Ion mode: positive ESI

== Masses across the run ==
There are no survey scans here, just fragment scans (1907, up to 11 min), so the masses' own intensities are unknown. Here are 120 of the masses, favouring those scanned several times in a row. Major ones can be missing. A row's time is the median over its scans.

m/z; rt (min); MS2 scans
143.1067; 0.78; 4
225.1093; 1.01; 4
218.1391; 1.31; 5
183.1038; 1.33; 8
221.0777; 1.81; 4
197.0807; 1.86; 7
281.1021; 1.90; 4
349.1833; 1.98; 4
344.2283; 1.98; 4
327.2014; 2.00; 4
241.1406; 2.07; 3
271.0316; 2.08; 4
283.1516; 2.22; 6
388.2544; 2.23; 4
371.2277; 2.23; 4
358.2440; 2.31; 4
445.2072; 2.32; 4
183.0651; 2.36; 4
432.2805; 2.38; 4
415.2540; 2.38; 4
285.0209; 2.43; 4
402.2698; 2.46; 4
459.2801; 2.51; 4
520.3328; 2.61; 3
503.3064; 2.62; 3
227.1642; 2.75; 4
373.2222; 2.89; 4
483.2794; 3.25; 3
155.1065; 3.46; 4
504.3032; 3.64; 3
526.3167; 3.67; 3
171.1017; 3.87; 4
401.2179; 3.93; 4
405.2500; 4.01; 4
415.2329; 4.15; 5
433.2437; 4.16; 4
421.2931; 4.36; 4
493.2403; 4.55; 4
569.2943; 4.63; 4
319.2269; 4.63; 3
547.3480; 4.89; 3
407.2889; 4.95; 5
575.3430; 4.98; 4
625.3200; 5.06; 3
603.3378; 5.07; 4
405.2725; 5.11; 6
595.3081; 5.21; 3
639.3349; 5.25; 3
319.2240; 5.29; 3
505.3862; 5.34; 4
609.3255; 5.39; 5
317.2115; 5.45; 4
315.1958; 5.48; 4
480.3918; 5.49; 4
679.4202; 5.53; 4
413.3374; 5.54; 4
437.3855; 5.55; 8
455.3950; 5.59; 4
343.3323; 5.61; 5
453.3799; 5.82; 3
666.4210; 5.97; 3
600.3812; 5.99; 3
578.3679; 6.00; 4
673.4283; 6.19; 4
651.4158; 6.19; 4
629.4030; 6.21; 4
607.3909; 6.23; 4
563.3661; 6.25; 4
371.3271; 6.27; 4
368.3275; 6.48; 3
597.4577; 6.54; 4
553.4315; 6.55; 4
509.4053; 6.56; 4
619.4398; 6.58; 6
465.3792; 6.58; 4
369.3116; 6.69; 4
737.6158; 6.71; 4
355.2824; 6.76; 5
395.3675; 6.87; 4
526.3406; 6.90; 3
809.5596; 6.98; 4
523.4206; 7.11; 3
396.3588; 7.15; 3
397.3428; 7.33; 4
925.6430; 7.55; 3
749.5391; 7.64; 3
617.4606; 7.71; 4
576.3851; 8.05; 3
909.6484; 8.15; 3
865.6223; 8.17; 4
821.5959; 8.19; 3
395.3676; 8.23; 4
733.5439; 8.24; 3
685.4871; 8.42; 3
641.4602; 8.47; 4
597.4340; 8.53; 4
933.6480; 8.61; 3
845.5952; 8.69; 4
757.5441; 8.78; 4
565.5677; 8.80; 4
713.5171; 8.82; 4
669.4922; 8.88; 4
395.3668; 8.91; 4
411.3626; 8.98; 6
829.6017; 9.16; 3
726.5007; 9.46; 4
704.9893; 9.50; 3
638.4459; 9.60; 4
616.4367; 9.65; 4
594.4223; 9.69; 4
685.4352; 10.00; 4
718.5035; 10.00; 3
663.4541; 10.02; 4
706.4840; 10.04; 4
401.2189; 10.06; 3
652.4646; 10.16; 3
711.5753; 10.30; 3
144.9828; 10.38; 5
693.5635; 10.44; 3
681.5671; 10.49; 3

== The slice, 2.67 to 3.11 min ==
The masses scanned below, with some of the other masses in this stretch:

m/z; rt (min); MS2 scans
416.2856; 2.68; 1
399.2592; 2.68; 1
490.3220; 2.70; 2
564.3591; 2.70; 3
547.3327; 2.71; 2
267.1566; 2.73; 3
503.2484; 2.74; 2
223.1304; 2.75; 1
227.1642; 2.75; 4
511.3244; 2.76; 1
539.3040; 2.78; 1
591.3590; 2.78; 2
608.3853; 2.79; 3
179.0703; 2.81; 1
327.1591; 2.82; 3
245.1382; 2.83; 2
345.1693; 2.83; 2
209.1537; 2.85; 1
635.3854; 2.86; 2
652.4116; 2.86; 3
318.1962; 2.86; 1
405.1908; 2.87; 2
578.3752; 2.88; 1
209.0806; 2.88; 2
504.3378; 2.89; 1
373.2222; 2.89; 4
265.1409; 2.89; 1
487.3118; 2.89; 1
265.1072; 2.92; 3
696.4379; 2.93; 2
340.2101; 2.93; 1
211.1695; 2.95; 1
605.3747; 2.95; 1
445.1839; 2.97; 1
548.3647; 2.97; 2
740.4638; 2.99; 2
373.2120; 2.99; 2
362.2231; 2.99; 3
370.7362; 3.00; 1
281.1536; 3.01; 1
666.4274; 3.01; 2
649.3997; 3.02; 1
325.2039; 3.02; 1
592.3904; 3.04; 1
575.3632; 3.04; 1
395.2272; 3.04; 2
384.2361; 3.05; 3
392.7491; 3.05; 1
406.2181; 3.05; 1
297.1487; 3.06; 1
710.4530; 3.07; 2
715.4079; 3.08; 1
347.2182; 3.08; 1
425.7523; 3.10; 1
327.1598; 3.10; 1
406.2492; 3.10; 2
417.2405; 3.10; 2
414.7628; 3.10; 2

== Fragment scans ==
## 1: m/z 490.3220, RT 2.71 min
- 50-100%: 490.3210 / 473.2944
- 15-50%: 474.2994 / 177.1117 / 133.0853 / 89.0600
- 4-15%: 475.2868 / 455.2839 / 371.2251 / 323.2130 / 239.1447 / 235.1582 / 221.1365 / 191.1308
Tentative composition C21H48NO11+. Another ion of the same compound would help confirm this.
Peak assignments:
89.0600 = C4H9O2+
455.2839 = C21H43O10+ (H2O + NH3 lost)
473.2944 = C21H45O11+ (NH3 lost)
490.3210 = C21H48NO11+ precursor

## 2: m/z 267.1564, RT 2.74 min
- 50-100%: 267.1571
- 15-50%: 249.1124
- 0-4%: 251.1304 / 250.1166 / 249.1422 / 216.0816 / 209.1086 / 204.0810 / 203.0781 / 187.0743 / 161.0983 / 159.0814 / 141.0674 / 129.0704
Ion formula C13H24NaO4+; adduct and structure open.

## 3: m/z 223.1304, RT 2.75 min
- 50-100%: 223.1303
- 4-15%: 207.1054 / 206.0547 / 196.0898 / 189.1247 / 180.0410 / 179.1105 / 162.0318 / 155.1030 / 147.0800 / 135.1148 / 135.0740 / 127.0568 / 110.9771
Tentative composition C11H20NaO3+. A better scan would help confirm this.

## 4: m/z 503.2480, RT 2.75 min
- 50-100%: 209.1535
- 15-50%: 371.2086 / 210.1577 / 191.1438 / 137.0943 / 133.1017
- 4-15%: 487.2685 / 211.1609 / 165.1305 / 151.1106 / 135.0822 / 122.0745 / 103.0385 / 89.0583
C24H39O11+; most likely C24H38O11 as [M+H]+. No structure assigned. Class: Fatty Acyls. A better scan would help confirm this.
Peak assignments:
103.0385 = C4H7O3+
191.1438 = C13H19O+
209.1535 = C13H21O2+
Chance of each structure for C24H38O11 [M+H]+:
0.13 CC1=C(C=CC(C)OC2OC(COC3OCC(O)C(O)C3O)C(O)C(O)C2O)C(C)(C)CC(=O)C1
0.87 other

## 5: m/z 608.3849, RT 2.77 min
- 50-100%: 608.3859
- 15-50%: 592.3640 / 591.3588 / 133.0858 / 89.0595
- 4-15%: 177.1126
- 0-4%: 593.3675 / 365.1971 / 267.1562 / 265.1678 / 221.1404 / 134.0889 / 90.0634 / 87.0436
[M+NH4]+ of C26H54O14, probably HO-PEG13-OH, OCCOCCOCCOCCOCCOCCOCCOCCOCCOCCOCCOCCOCCO. Class: Organooxygen compounds.
Peak assignments:
87.0436 = C4H7O2+
89.0595 = C4H9O2+ from *CCOCCO
591.3588 = C26H55O14+ (NH3 lost)
608.3859 = C26H58NO14+ precursor
Chance of each structure for C26H54O14 [M+NH4]+:
0.84 HO-PEG13-OH, OCCOCCOCCOCCOCCOCCOCCOCCOCCOCCOCCOCCOCCO
0.16 other

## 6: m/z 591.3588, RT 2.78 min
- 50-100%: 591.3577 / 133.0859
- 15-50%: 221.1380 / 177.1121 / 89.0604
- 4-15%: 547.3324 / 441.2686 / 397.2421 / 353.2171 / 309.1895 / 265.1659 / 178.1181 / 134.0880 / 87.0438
Comes out with scan 5, and together they fit one molecule, C26H54O14, as [M+NH4]+ there and [M+H]+ here. Best structure, with high confidence: HO-PEG13-OH, OCCOCCOCCOCCOCCOCCOCCOCCOCCOCCOCCOCCOCCO (C26H54O14, [M+H]+). Class: Organooxygen compounds.
Peak assignments:
87.0438 = C4H7O2+
89.0604 = C4H9O2+ from *CCOCCO
221.1380 = C10H21O5+ from *CCOCCOCCOCCOCCO
309.1895 = C14H29O7+ from *CCOCCOCCOCCOCCOCCOCCO
353.2171 = C16H33O8+ from *CCOCCOCCOCCOCCOCCOCCOCCO
397.2421 = C18H37O9+ from *CCOCCOCCOCCOCCOCCOCCOCCOCCO
441.2686 = C20H41O10+ from *CCOCCOCCOCCOCCOCCOCCOCCOCCOCCO
547.3324 = C24H51O13+ (C2H4O lost)
591.3577 = C26H55O14+ precursor
Chance of each structure for C26H54O14 [M+H]+:
0.91 HO-PEG13-OH, OCCOCCOCCOCCOCCOCCOCCOCCOCCOCCOCCOCCOCCO
0.09 other

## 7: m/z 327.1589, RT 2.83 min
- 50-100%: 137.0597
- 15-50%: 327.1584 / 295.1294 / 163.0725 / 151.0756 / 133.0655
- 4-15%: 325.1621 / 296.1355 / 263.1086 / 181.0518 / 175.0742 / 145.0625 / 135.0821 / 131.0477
Ion formula C20H23O4+; adduct and structure open. A better scan would help confirm this.
Peak assignments:
133.0655 = C9H9O+
137.0597 = C8H9O2+
151.0756 = C9H11O2+
327.1584 = C20H23O4+ precursor
Chance of each structure for C20H26O6 [M+H-2H2O]+:
0.24 Secoisolariciresinol, COc1cc(CC(CO)C(CO)Cc2ccc(O)c(OC)c2)ccc1O
0.76 other

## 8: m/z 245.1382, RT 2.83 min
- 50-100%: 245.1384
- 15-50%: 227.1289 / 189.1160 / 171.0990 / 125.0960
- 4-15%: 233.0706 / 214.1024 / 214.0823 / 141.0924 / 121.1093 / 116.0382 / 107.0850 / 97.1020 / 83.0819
Ion formula C12H21O5+; adduct and structure open.

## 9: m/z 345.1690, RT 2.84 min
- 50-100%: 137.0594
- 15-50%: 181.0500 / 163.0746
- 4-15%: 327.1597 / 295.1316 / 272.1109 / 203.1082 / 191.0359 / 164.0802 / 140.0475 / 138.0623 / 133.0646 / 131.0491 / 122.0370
Tentatively Secoisolariciresinol, COc1cc(CC(CO)C(CO)Cc2ccc(O)c(OC)c2)ccc1O (C20H26O6, [M+H-H2O]+). Class: Dibenzylbutane lignans.
Peak assignments:
131.0491 = C9H7O+
133.0646 = C9H9O+
137.0594 = C8H9O2+
163.0746 = C10H11O2+
181.0500 = C9H9O4+
295.1316 = C19H19O3+
327.1597 = C20H23O4+ (H2O lost)
Chance of each structure:
0.58 Secoisolariciresinol, COc1cc(CC(CO)C(CO)Cc2ccc(O)c(OC)c2)ccc1O as [M+H-H2O]+
0.20 3,4-Divanillyltetrahydrofuran, COc1cc(CC2COCC2Cc2ccc(O)c(OC)c2)ccc1O as [M+H]+
0.22 other

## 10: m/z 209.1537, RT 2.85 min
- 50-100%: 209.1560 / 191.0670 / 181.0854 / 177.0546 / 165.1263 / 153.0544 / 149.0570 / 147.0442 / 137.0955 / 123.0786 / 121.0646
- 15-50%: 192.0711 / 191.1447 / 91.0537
Ion formula C13H21O2+; adduct and structure open.

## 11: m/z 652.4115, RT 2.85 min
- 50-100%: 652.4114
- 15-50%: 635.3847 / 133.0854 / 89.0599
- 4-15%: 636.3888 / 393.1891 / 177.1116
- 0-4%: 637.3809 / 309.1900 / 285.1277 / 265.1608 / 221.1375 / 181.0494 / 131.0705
[M+NH4]+ of C28H58O15, probably HO-PEG14-OH, OCCOCCOCCOCCOCCOCCOCCOCCOCCOCCOCCOCCOCCOCCO. Class: Organooxygen compounds.
Peak assignments:
89.0599 = C4H9O2+ from *CCOCCO
131.0705 = C6H11O3+
181.0494 = C9H9O4+
221.1375 = C10H21O5+ from *CCOCCOCCOCCOCCO
285.1277 = C21H17O+
309.1900 = C14H29O7+ from *CCOCCOCCOCCOCCOCCOCCO
635.3847 = C28H59O15+ (NH3 lost)
652.4114 = C28H62NO15+ precursor
Chance of each structure for C28H58O15 [M+NH4]+:
0.81 HO-PEG14-OH, OCCOCCOCCOCCOCCOCCOCCOCCOCCOCCOCCOCCOCCOCCO
0.19 other

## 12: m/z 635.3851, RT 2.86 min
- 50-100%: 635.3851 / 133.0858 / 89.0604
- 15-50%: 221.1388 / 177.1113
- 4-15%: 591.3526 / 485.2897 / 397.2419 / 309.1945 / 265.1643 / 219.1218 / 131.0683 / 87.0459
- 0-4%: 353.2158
Appears at about the same time as scan 11, and together they fit one molecule, C28H58O15, as [M+NH4]+ there and [M+H]+ here. Tentatively HO-PEG14-OH, OCCOCCOCCOCCOCCOCCOCCOCCOCCOCCOCCOCCOCCOCCO (C28H58O15, [M+H]+). Class: Organooxygen compounds.
Peak assignments:
89.0604 = C4H9O2+
219.1218 = C10H19O5+
221.1388 = C10H21O5+
265.1643 = C12H25O6+
353.2158 = C16H33O8+
397.2419 = C18H37O9+
635.3851 = C28H59O15+ precursor
Chance of each structure for C28H58O15 [M+H]+:
0.66 HO-PEG14-OH, OCCOCCOCCOCCOCCOCCOCCOCCOCCOCCOCCOCCOCCOCCO
0.34 other

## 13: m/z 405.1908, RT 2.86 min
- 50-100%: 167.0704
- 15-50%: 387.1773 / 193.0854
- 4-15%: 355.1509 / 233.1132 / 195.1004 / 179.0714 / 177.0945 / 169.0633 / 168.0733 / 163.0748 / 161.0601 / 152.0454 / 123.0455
C22H29O7+; most likely C22H28O7 as [M+H]+. No structure assigned. A better scan would help confirm this.
Peak assignments:
161.0601 = C10H9O2+
163.0748 = C10H11O2+
167.0704 = C9H11O3+
193.0854 = C11H13O3+
Chance of each structure for C22H28O7 [M+H]+:
0.09 COc1cc(CCC(=O)CC(O)CCc2cc(OC)c(O)c(OC)c2)ccc1O
0.03 COc1cc(CCC(O)CC(=O)CCc2cc(OC)c(O)c(OC)c2)ccc1O
0.88 other

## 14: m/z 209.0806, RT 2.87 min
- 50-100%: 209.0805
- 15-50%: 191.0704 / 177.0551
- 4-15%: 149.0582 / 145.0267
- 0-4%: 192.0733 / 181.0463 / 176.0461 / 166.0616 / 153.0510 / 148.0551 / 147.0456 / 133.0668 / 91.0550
Tentatively Sinapaldehyde, COc1cc(C=CC=O)cc(OC)c1O (C11H12O4, [M+H]+). A better scan would help confirm this.
Peak assignments:
91.0550 = C7H7+
166.0616 = C9H10O3+•
177.0551 = C10H9O3+ (CH4O lost)
191.0704 = C11H11O3+ (H2O lost)
209.0805 = C11H13O4+ precursor
Chance of each structure for C11H12O4 [M+H]+:
0.60 Sinapaldehyde, COc1cc(C=CC=O)cc(OC)c1O
0.05 6,8-dimethoxy-2H-chromen-7-ol, COc1cc2c(c(OC)c1O)OCC=C2
0.03 C=CCC1=CC(=O)C(OC)=C(OC)C1=O (in silico)
0.32 other

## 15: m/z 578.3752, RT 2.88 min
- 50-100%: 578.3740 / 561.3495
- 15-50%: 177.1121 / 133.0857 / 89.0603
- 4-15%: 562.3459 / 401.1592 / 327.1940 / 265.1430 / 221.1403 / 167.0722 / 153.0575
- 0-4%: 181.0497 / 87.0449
C25H56NO13+; most likely C25H52O13 as [M+NH4]+. No structure assigned. Class: Organooxygen compounds.
Peak assignments:
87.0449 = C4H7O2+
89.0603 = C4H9O2+
167.0722 = C12H9N+•
181.0497 = C9H9O4+
265.1430 = C15H21O4+
561.3495 = C25H53O13+ (NH3 lost)
578.3740 = C25H56NO13+ precursor
Chance of each structure for C25H52O13 [M+NH4]+:
0.17 COCCOCCOCCOCCOCCOCCOCCOCCOCCOCCOCCOCCO
0.11 OCCOCCOCCOCCOCCOCCCOCCOCCOCCOCCOCCOCCO (in silico)
0.03 OCCOCCOCCOCCOCCCOCCOCCOCCOCCOCCOCCOCCO (in silico)
0.69 other

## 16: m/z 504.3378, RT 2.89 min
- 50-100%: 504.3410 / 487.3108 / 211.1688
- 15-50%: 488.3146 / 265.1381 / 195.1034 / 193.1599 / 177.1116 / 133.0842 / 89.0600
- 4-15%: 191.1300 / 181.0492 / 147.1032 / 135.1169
Mass differences fit NH3 to 487.3108. Fragments with one fitting formula: 135.1169 C10H15+, 89.0600 C4H9O2+.

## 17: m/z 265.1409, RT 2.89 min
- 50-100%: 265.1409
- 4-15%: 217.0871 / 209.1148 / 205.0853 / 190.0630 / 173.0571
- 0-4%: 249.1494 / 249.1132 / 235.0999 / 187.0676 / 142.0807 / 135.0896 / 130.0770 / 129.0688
Tentative composition C13H22NaO4+. A better scan would help confirm this.

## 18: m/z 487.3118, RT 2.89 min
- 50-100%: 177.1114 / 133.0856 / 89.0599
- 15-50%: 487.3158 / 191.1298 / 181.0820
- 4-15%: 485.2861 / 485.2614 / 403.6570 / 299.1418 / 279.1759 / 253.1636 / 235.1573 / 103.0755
C22H47O11+; most likely C22H46O11 as [M+H]+. No structure assigned.
Peak assignments:
89.0599 = C4H9O2+
103.0755 = C5H11O2+
253.1636 = C11H25O6+
487.3158 = C22H47O11+ precursor
Chance of each structure for C22H46O11 [M+H]+:
0.35 OCCOCCOCCOCCOCCCCOCCOCCOCCOCCOCCO
0.28 COCCOCCOCCOCCOCCOCCOCCOCCOCCOCCOC
0.06 CCOCCOCCOCCOCCOCCOCCOCCOCCOCCOCCO
0.31 other

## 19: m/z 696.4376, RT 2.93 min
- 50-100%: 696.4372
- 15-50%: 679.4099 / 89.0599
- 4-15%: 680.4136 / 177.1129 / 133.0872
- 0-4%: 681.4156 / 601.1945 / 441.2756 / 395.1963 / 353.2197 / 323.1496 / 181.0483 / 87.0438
[M+NH4]+ of C30H62O16, probably HO-PEG15-OH, OCCOCCOCCOCCOCCOCCOCCOCCOCCOCCOCCOCCOCCOCCOCCO. A better scan would help confirm this.
Peak assignments:
87.0438 = C4H7O2+
89.0599 = C4H9O2+ from *CCOCCO
323.1496 = C17H23O6+
353.2197 = C19H31NO5+•
679.4099 = C30H63O16+ (NH3 lost)
696.4372 = C30H66NO16+ precursor
Chance of each structure for C30H62O16 [M+NH4]+:
0.78 HO-PEG15-OH, OCCOCCOCCOCCOCCOCCOCCOCCOCCOCCOCCOCCOCCOCCOCCO
0.22 other

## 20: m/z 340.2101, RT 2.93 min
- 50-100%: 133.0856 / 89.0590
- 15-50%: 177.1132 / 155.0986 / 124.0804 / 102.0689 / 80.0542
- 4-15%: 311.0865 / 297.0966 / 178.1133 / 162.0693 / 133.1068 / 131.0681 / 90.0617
Fragments with one fitting formula: 89.0590 C4H9O2+.

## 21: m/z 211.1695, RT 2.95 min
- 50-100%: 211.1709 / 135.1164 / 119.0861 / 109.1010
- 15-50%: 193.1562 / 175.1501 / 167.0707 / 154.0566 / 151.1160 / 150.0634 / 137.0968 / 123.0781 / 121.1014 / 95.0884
Ion formula C13H23O2+; adduct and structure open. Possibly formed in the source.

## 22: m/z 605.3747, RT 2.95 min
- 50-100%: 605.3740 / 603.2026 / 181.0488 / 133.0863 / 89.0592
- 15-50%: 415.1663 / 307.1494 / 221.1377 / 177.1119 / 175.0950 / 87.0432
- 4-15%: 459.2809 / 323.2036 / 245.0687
Tentatively COCCOCCOCCOCCOCCOCCOCCOCCOCCOCCOCCOCCOCCO (C27H56O14, [M+H]+).
Peak assignments:
87.0432 = C4H7O2+
89.0592 = C4H9O2+
181.0488 = C9H9O4+
221.1377 = C10H21O5+
459.2809 = C20H43O11+
605.3740 = C27H57O14+ precursor
Chance of each structure for C27H56O14 [M+H]+:
0.69 COCCOCCOCCOCCOCCOCCOCCOCCOCCOCCOCCOCCOCCO
0.31 other

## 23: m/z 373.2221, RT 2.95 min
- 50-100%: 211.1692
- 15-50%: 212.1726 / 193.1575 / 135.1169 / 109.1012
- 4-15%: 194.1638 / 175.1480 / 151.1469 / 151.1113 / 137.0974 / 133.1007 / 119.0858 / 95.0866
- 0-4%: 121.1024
Tentatively CC1=C(CCC(C)OC2OC(CO)C(O)C(O)C2O)C(C)(C)CC(=O)C1 or a related isomer (C19H32O7, [M+H]+). Class: Fatty Acyls.
Peak assignments:
109.1012 = C8H13+
119.0858 = C9H11+
135.1169 = C10H15+
151.1113 = C10H15O+
175.1480 = C13H19+
211.1692 = C13H23O2+

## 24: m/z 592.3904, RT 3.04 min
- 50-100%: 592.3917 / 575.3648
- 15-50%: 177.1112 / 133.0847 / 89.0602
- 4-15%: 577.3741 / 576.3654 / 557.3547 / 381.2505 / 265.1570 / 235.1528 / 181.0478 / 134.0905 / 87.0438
Tentative composition C26H58NO13+. A better scan would help confirm this.
Peak assignments:
87.0438 = C4H7O2+
89.0602 = C4H9O2+
557.3547 = C26H53O12+ (H2O + NH3 lost)
575.3648 = C26H55O13+ (NH3 lost)
592.3917 = C26H58NO13+ precursor
Chance of each structure for C26H54O13 [M+NH4]+:
0.32 OCCOCCOCCOCCOCCOCCCCOCCOCCOCCOCCOCCOCCO
0.68 other

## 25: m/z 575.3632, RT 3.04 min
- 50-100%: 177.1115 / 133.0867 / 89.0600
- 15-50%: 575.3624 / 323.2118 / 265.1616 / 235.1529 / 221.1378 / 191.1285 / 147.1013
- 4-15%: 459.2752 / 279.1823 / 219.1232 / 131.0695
C26H55O13+; most likely C26H54O13 as [M+H]+. No structure assigned.
Peak assignments:
89.0600 = C4H9O2+
131.0695 = C6H11O3+
147.1013 = C7H15O3+
191.1285 = C9H19O4+
219.1232 = C10H19O5+
221.1378 = C10H21O5+
235.1529 = C11H23O5+
575.3624 = C26H55O13+ precursor
Chance of each structure for C26H54O13 [M+H]+:
0.38 OCCOCCOCCOCCOCCOCCCCOCCOCCOCCOCCOCCOCCO
0.62 other

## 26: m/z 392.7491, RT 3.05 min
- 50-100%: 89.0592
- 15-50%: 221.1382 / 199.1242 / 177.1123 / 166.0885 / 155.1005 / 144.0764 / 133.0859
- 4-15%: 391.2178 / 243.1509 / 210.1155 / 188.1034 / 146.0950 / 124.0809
Fragments with one fitting formula: 144.0764 C5H10N3O2+, 89.0592 C4H9O2+.

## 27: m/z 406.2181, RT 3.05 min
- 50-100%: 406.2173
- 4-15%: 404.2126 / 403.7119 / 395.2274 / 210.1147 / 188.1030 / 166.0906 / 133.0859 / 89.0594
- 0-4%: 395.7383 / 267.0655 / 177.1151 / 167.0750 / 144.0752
Likely magnesium adduct ion: MgC16H35N4O4Cl+.

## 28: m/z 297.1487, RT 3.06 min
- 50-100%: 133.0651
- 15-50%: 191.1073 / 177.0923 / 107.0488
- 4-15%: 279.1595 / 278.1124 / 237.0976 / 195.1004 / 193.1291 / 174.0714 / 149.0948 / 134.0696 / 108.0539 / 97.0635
C19H21O3+; most likely C19H20O3 as [M+H]+. No structure assigned.
Peak assignments:
107.0488 = C7H7O+
133.0651 = C9H9O+
191.1073 = C12H15O2+

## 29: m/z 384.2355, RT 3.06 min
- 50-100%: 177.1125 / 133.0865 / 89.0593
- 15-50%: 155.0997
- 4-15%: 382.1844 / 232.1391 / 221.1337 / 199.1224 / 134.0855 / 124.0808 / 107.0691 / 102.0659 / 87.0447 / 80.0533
Fragments with one fitting formula: 102.0659 C3H8N3O+, 89.0593 C4H9O2+, 87.0447 C4H7O2+. Formula candidates: C16H30N7O4+ 0.27.

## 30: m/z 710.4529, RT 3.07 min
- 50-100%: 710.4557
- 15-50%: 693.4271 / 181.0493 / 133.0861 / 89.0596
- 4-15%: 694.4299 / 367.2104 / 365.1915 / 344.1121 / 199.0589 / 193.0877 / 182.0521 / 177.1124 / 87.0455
Tentative composition C31H68NO16+.
Peak assignments:
89.0596 = C4H9O2+
181.0493 = C9H9O4+
193.0877 = C14H11N+•
367.2104 = C20H31O6+
693.4271 = C31H65O16+ (NH3 lost)
710.4557 = C31H68NO16+ precursor

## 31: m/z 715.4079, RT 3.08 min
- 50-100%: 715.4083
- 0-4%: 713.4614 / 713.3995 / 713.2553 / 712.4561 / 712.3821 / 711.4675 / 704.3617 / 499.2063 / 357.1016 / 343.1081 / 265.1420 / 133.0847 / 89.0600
Tentative composition C31H64NaO16+. Another ion of the same compound would help confirm this.

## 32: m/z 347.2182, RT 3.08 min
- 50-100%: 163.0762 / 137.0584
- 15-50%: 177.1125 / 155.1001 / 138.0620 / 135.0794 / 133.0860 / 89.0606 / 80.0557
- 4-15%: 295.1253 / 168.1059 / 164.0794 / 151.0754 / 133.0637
No confident match or formula.

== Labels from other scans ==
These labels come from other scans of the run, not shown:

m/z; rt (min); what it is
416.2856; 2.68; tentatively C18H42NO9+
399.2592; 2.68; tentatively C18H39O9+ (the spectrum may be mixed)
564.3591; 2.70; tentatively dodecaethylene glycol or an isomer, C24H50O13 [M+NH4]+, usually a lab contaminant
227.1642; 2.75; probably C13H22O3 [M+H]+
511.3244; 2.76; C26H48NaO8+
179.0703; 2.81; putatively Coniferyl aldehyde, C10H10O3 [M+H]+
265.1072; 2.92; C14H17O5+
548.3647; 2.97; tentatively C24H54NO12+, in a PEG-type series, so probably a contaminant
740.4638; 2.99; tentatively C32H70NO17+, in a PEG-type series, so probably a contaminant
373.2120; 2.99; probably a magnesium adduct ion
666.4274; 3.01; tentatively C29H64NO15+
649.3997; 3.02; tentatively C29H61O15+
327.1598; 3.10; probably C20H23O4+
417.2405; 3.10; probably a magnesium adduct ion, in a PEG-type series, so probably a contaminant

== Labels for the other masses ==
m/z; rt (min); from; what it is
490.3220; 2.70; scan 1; tentatively C21H48NO11+
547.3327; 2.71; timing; probably [M+H]+ of the molecule that gives 564.3591 (tentatively dodecaethylene glycol or an isomer), usually a lab contaminant
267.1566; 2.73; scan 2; probably C13H24NaO4+
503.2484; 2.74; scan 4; probably C24H38O11 [M+H]+
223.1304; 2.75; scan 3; tentatively C11H20NaO3+
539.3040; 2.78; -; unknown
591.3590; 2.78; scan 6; HO-PEG13-OH, C26H54O14 [M+H]+, usually a lab contaminant
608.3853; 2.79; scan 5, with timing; probably [M+NH4]+ of the molecule that gives 591.3590 (HO-PEG13-OH), usually a lab contaminant
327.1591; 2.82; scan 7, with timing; probably [M+H-2H2O]+ of the molecule that gives 345.1693 (tentatively Secoisolariciresinol)
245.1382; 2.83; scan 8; probably C12H21O5+
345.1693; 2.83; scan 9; tentatively Secoisolariciresinol, C20H26O6 [M+H-H2O]+
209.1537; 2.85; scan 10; probably C13H21O2+
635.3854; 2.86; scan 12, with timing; probably [M+H]+ of the molecule that gives 652.4116 (likely HO-PEG14-OH), usually a lab contaminant
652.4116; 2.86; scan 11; likely HO-PEG14-OH, C28H58O15 [M+NH4]+, usually a lab contaminant
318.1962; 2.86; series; probably an ethoxylated polymer, one of a series with steps of C2H4O
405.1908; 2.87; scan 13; probably C22H28O7 [M+H]+
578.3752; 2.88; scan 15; probably C25H52O13 [M+NH4]+
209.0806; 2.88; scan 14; tentatively Sinapaldehyde, C11H12O4 [M+H]+
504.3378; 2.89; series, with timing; probably [M+NH4]+ of the molecule that gives 487.3118 (C22H46O11)
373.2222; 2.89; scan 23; tentatively CC1=C(CCC(C)OC2OC(CO)C(O)C(O)C2O)C(C)(C)CC(=O)C1 or an isomer, C19H32O7 [M+H]+
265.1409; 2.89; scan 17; tentatively C13H22NaO4+
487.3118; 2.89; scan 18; probably C22H46O11 [M+H]+
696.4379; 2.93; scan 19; likely HO-PEG15-OH, C30H62O16 [M+NH4]+, usually a lab contaminant
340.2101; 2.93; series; probably an ethoxylated polymer, one of a series with steps of C2H4O
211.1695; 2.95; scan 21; probably C13H23O2+
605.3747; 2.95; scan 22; tentatively COCCOCCOCCOCCOCCOCCOCCOCCOCCOCCOCCOCCOCCO, C27H56O14 [M+H]+, usually a lab contaminant
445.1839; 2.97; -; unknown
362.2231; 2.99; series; probably an ethoxylated polymer, one of a series with steps of C2H4O
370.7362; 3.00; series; probably an ethoxylated polymer, one of a series with steps of C2H4O
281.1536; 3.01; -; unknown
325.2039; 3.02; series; probably an ethoxylated polymer, one of a series with steps of C2H4O
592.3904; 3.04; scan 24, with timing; probably [M+NH4]+ of the molecule that gives 575.3632 (C26H54O13)
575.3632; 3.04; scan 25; probably C26H54O13 [M+H]+
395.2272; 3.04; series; probably an ethoxylated polymer, one of a series with steps of C2H4O
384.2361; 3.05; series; probably an ethoxylated polymer, one of a series with steps of C2H4O
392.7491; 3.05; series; probably an ethoxylated polymer, one of a series with steps of C2H4O
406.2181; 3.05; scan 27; probably a magnesium adduct ion
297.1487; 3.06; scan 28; probably C19H20O3 [M+H]+
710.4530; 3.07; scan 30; tentatively C31H68NO16+
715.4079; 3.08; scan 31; tentatively C31H64NaO16+
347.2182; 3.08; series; probably an ethoxylated polymer, one of a series with steps of C2H4O
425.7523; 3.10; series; probably an ethoxylated polymer, one of a series with steps of C2H4O
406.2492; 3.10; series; probably an ethoxylated polymer, one of a series with steps of C2H4O
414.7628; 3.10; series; probably an ethoxylated polymer, one of a series with steps of C2H4O

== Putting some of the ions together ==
- At 2.70 min, 2 masses probably come from one molecule, tentatively dodecaethylene glycol or an isomer (C24H50O13), usually a lab contaminant: 564.3591 [M+NH4]+ and 547.3327 [M+H]+.
- At 2.78 min, 2 masses probably come from one molecule, HO-PEG13-OH (C26H54O14), usually a lab contaminant: 591.3590 [M+H]+ and 608.3853 [M+NH4]+.
- At 2.83 min, 2 masses probably come from one molecule, tentatively Secoisolariciresinol (C20H26O6): 345.1693 [M+H-H2O]+ and 327.1591 [M+H-2H2O]+.
- At 2.86 min, 2 masses probably come from one molecule, likely HO-PEG14-OH (C28H58O15), usually a lab contaminant: 652.4116 [M+NH4]+ and 635.3854 [M+H]+.
- At 2.89 min, 2 masses probably come from one molecule, C22H46O11: 487.3118 [M+H]+ and 504.3378 [M+NH4]+.
- At 3.04 min, 2 masses probably come from one molecule, C26H54O13: 575.3632 [M+H]+ and 592.3904 [M+NH4]+.